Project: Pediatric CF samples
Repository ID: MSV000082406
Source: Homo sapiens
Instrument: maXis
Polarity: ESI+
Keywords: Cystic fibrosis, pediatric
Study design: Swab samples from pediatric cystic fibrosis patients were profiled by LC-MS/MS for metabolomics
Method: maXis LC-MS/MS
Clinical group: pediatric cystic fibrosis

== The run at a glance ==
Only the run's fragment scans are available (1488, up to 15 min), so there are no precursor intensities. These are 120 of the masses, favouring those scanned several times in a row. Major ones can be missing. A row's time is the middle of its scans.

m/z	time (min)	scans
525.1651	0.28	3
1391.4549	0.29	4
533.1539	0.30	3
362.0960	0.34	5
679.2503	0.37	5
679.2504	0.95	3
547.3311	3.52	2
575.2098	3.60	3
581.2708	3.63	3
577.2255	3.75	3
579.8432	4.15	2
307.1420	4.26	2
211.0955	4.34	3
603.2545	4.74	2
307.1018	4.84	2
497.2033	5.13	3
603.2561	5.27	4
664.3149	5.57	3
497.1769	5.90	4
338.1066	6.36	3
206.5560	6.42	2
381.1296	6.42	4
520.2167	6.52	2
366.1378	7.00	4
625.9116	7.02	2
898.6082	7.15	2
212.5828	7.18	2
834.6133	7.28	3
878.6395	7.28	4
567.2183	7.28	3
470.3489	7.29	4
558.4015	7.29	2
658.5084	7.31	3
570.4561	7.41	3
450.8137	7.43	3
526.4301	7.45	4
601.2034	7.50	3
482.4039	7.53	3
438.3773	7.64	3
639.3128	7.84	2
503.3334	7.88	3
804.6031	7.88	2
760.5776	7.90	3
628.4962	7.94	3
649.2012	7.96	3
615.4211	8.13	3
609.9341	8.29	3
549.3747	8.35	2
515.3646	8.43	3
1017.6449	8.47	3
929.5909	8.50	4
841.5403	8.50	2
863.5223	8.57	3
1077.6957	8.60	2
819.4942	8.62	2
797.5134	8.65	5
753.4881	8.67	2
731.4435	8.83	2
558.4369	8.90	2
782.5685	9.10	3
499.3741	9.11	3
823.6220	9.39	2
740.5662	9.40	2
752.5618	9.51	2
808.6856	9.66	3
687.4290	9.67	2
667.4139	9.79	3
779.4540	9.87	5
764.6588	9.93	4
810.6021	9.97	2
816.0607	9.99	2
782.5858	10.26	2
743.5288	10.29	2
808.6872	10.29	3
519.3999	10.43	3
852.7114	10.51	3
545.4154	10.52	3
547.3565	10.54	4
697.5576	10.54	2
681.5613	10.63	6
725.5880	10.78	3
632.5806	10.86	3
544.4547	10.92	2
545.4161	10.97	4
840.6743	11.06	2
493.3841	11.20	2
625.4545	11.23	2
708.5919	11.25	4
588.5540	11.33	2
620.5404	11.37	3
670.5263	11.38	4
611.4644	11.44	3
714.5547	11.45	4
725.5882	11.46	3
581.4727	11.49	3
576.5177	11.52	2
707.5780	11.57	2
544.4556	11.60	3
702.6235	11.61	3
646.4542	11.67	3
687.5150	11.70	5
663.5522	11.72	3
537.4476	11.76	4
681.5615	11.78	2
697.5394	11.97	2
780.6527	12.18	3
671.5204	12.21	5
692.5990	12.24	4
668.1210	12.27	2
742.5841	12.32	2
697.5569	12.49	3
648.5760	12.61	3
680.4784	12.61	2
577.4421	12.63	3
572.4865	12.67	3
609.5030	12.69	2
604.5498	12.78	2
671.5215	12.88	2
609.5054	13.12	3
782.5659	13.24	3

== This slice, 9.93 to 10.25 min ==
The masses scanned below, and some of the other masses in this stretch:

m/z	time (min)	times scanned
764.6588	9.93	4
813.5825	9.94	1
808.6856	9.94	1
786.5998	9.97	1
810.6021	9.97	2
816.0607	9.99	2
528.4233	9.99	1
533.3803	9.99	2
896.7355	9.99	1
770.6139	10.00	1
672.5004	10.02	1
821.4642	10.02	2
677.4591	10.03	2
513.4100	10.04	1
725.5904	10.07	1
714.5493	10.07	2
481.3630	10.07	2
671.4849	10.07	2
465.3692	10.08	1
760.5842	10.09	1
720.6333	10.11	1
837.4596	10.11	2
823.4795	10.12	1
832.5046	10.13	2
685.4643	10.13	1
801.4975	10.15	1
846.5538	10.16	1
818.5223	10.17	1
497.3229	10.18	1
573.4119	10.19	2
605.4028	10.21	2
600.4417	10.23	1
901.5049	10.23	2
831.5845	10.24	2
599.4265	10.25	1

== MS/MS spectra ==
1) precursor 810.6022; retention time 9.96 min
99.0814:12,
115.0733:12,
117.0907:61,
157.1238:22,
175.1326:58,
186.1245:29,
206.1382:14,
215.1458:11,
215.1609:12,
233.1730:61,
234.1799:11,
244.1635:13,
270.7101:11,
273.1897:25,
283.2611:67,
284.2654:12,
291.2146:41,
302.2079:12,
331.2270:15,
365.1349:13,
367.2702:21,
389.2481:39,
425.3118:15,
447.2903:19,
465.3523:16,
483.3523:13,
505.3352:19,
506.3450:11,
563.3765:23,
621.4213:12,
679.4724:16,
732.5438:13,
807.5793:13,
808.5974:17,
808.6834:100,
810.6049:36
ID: Ion formula probably C46H85NO8P+. This scan alone may not settle the call.
Peak formulas, by exact mass:
117.0907: C6H13O2+
175.1326: C9H19O3+
206.1382: C9H20NO4+
233.1730: C12H25O4+
283.2611: C18H35O2+
291.2146: C15H31O5+
331.2270: C21H31O3+
365.1349: C15H26O8P+
367.2702: C21H37NO4+•
389.2481: C27H33O2+
447.2903: C26H42NO3P+•
732.5438: C44H77O6P+•
810.6049: precursor

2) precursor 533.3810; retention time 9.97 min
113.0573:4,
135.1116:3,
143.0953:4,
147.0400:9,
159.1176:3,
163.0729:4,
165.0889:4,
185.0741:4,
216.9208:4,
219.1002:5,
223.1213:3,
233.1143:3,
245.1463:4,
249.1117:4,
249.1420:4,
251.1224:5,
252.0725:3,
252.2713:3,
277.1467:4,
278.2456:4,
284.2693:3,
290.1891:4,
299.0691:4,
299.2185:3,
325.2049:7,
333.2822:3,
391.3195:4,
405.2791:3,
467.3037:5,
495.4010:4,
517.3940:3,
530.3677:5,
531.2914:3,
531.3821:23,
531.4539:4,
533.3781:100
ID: Ion formula probably C30H54NaO6+. Another ion of the same compound would help confirm this.

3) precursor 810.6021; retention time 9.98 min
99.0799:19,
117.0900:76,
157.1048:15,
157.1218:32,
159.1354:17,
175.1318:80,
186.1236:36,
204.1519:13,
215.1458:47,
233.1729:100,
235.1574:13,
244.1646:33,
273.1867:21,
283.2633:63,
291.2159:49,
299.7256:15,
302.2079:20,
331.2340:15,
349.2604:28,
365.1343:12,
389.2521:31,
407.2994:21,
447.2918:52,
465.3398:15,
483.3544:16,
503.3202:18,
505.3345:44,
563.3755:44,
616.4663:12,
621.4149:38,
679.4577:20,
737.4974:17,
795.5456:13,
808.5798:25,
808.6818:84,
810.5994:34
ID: Tentatively the lipid PC 38:4 (C46H84NO8P, [M+H]+). This scan alone may not settle the call.
Peak formulas, by exact mass:
99.0799: C6H11O+
117.0900: C6H13O2+
157.1218: C9H17O2+
175.1318: C9H19O3+
233.1729: C12H25O4+
283.2633: C18H35O2+
291.2159: C15H31O5+
349.2604: C21H35NO3+•
365.1343: C15H26O8P+
616.4663: C34H67NO6P+
621.4149: C35H60NO6P+•
679.4577: C38H66NO7P+•
810.5994: precursor

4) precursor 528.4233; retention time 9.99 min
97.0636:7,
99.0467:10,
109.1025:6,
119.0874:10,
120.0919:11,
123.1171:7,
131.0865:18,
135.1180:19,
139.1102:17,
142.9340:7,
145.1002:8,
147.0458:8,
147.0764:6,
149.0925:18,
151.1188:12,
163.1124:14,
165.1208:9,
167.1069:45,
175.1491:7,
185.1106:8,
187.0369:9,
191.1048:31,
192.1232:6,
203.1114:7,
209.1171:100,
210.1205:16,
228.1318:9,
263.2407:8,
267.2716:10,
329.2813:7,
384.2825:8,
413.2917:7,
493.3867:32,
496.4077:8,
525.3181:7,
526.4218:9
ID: Ion formula probably C30H58NO6+.
Peak formulas, by exact mass:
97.0636: C6H9O+
123.1171: C9H15+
145.1002: C11H13+
167.1069: C10H15O2+
192.1232: C8H18NO4+
209.1171: C12H17O3+
493.3867: C30H53O5+

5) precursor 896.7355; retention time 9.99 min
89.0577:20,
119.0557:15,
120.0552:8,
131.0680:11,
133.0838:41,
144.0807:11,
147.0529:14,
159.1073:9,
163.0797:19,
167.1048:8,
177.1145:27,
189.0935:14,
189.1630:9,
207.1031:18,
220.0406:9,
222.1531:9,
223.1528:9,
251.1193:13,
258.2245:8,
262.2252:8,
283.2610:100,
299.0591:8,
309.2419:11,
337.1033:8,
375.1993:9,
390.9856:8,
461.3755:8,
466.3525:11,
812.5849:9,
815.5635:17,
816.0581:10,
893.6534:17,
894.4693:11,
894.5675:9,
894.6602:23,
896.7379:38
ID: Fragments with one fitting formula: 144.0807 C10H10N+, 120.0552 C6H6N3+. No formula scored well. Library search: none.

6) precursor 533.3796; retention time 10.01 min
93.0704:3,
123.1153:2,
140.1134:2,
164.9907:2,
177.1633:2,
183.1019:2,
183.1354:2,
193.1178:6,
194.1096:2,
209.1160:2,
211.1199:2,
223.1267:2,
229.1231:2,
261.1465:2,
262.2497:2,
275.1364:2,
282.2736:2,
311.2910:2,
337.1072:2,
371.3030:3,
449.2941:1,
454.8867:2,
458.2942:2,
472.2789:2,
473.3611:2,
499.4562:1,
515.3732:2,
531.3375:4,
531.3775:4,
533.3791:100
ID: Ion formula probably C30H54NaO6+. Another ion of the same compound would help confirm this.

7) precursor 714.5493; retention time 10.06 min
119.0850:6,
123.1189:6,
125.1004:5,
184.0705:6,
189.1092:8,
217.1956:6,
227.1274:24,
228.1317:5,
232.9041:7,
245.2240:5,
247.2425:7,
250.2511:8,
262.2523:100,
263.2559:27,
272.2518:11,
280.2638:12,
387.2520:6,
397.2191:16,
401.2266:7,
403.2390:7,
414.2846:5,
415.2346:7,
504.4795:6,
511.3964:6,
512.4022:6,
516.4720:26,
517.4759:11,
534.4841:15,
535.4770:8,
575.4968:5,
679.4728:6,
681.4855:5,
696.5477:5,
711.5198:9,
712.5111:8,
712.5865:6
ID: Tentatively the lipid HexCer 34:2;O3 (C40H75NO9, [M+H]+). This scan alone may not settle the call.
Peak formulas, by exact mass:
119.0850: C9H11+
217.1956: C16H25+
227.1274: C12H19O4+
247.2425: C18H31+
250.2511: C17H32N+
262.2523: C18H32N+
280.2638: C18H34NO+
387.2520: C24H35O4+
414.2846: C22H40NO6+
511.3964: C30H55O6+
534.4841: C34H64NO3+

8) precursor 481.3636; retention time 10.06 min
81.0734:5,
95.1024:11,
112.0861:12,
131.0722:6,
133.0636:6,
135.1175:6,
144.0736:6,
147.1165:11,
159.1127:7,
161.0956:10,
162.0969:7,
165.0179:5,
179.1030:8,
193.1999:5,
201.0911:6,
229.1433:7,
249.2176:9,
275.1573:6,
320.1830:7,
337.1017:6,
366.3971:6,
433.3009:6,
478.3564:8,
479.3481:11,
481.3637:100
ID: Ion formula probably C30H50NaO3+. Another ion of the same compound would help confirm this.

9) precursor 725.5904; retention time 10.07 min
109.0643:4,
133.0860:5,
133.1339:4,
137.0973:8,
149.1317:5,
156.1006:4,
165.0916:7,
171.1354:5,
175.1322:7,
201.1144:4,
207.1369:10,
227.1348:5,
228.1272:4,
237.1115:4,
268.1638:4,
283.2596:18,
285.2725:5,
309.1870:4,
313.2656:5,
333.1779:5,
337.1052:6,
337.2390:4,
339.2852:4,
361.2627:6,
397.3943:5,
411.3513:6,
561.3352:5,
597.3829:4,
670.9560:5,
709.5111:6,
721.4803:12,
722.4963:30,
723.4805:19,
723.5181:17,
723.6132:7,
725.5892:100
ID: Fragments with one fitting formula: 149.1317 C11H17+, 133.1339 C6H17N2O+, 133.0860 C6H13O3+. No formula scored well. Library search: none.

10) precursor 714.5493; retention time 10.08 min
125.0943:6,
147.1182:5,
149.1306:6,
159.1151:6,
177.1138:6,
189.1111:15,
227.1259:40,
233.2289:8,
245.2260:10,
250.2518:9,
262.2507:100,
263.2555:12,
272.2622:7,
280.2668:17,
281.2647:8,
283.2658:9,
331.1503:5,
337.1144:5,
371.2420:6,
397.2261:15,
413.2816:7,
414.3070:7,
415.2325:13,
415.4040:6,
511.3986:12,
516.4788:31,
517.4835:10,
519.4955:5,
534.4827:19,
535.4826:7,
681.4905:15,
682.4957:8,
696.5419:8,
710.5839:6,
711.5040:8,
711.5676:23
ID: Ion formula C40H76NO9+; adduct and structure open. This scan alone may not settle the call.

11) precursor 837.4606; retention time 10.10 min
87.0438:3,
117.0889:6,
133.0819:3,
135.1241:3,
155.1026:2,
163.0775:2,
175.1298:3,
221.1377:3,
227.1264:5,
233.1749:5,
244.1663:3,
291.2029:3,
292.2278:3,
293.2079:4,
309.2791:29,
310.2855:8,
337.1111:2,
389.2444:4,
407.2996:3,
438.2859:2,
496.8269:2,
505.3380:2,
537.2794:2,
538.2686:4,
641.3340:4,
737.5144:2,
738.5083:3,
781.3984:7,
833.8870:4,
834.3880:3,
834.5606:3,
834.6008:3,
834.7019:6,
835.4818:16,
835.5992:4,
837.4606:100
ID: Precursor loses C4H8 to 781.3984. Fragments with one fitting formula: 87.0438 C4H7O2+. No formula scored well. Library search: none.

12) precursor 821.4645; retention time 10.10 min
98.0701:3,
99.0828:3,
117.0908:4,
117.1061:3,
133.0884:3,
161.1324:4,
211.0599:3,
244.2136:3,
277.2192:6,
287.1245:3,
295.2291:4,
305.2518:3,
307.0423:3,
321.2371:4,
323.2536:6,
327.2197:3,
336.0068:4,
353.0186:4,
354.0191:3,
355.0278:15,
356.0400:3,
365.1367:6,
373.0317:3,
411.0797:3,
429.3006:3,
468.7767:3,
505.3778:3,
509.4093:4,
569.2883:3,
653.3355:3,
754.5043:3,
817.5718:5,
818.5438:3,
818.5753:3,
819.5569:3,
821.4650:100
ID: Ion formula probably C42H70NaO14+. This scan alone may not settle the call.

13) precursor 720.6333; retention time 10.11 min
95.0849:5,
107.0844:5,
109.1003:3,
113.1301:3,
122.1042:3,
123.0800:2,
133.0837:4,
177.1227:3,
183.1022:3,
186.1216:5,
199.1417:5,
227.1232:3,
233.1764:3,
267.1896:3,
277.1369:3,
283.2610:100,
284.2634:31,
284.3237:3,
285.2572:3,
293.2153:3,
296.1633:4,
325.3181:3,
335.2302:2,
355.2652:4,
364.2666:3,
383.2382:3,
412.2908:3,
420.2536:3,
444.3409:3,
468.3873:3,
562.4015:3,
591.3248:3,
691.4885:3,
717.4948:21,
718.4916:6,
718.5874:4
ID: Tentatively CCCCCCCCCCCCCCCC(=O)OCCOCCOCCOCCOCCOCCOCCCCCCCCCCCCC or a related isomer (C41H82O8, [M+NH4]+). This scan alone may not settle the call.
Peak formulas, by exact mass:
95.0849: C7H11+
107.0844: C8H11+
283.2610: C18H35O2+

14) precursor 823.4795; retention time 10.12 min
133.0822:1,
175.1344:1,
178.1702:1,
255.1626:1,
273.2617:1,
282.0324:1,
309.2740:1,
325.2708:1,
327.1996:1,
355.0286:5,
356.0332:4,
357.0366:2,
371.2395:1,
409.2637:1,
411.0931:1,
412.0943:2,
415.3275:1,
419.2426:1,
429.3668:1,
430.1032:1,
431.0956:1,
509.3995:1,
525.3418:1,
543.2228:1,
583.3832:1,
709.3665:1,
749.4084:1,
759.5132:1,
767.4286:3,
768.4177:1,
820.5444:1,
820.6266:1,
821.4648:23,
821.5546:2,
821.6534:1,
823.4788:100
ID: Ion formula probably C42H72NaO14+. This scan alone may not settle the call.

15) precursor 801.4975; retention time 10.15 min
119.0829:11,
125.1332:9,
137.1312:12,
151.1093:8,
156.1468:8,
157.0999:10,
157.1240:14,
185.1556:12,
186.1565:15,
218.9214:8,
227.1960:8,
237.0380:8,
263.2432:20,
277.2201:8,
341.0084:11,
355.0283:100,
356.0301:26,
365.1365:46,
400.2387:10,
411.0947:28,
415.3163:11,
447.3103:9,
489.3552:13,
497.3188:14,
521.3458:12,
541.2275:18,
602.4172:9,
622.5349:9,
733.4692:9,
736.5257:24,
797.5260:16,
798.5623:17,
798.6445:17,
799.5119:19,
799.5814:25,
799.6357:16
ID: Ion formula probably C42H73O14+.

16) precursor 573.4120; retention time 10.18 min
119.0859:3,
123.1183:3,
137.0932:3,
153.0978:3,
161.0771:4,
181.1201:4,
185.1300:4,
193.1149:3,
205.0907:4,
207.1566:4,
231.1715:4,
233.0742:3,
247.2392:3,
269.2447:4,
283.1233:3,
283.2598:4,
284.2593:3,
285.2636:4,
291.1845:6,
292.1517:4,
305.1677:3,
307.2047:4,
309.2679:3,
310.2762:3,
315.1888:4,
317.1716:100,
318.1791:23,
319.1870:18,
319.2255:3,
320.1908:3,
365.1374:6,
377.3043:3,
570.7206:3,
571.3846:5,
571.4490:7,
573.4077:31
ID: Ion formula probably C33H58NaO6+. This scan alone may not settle the call.
Peak formulas, by exact mass:
231.1715: C14H24NaO+
307.2047: C22H27O+
317.1716: C17H26NaO4+
318.1791: C17H27NaO4+•
319.1870: C17H28NaO4+
573.4077: precursor

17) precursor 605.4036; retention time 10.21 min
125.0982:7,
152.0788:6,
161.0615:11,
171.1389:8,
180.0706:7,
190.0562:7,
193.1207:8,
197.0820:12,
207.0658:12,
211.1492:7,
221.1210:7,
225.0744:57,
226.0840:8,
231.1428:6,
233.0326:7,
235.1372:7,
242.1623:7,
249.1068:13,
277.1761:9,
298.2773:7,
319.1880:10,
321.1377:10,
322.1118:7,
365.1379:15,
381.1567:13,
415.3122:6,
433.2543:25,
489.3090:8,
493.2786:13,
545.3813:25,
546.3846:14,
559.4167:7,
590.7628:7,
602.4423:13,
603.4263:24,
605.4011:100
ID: Ion formula probably C33H58NaO8+. This scan alone may not settle the call.

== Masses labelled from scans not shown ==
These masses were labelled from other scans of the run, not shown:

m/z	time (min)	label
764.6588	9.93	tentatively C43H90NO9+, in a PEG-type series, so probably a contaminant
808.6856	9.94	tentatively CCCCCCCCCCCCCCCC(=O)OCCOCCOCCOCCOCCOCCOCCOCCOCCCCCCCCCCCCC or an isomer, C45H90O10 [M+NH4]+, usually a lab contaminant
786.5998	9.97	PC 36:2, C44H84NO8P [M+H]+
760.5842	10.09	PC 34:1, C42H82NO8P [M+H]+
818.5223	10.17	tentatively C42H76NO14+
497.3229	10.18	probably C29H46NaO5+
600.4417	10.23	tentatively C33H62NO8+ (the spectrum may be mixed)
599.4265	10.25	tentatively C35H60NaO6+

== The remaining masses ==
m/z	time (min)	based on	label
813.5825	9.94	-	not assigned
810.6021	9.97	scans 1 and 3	tentatively PC 38:4, C46H84NO8P [M+H]+
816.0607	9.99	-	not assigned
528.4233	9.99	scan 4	tentatively C30H58NO6+
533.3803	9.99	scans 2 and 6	tentatively C30H54NaO6+
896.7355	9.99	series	likely a PEG-type polymer or detergent, in a series with steps of C2H4O
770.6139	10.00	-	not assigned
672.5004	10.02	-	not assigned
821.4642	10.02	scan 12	tentatively C42H70NaO14+
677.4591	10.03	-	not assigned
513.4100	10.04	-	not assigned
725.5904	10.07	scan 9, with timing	probably [M+Na]+ of the molecule that gives 720.6333 (C41H82O8), usually a lab contaminant
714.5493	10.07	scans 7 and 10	tentatively HexCer 34:2;O3, C40H75NO9 [M+H]+
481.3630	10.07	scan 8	tentatively C30H50NaO3+
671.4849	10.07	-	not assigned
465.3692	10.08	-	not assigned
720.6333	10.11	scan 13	tentatively CCCCCCCCCCCCCCCC(=O)OCCOCCOCCOCCOCCOCCOCCCCCCCCCCCCC or an isomer, C41H82O8 [M+NH4]+, usually a lab contaminant
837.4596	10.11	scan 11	not assigned
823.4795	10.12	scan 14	tentatively C42H72NaO14+
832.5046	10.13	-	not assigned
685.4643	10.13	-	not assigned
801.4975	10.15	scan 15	tentatively C42H73O14+
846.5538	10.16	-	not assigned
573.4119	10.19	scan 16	tentatively C33H58NaO6+
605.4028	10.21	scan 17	tentatively C33H58NaO8+
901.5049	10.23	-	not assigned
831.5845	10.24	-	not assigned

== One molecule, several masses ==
- At 10.11 min, 2 masses probably come from one molecule, tentatively CCCCCCCCCCCCCCCC(=O)OCCOCCOCCOCCOCCOCCOCCCCCCCCCCCCC or an isomer (C41H82O8), usually a lab contaminant: 720.6333 [M+NH4]+ and 725.5904 [M+Na]+.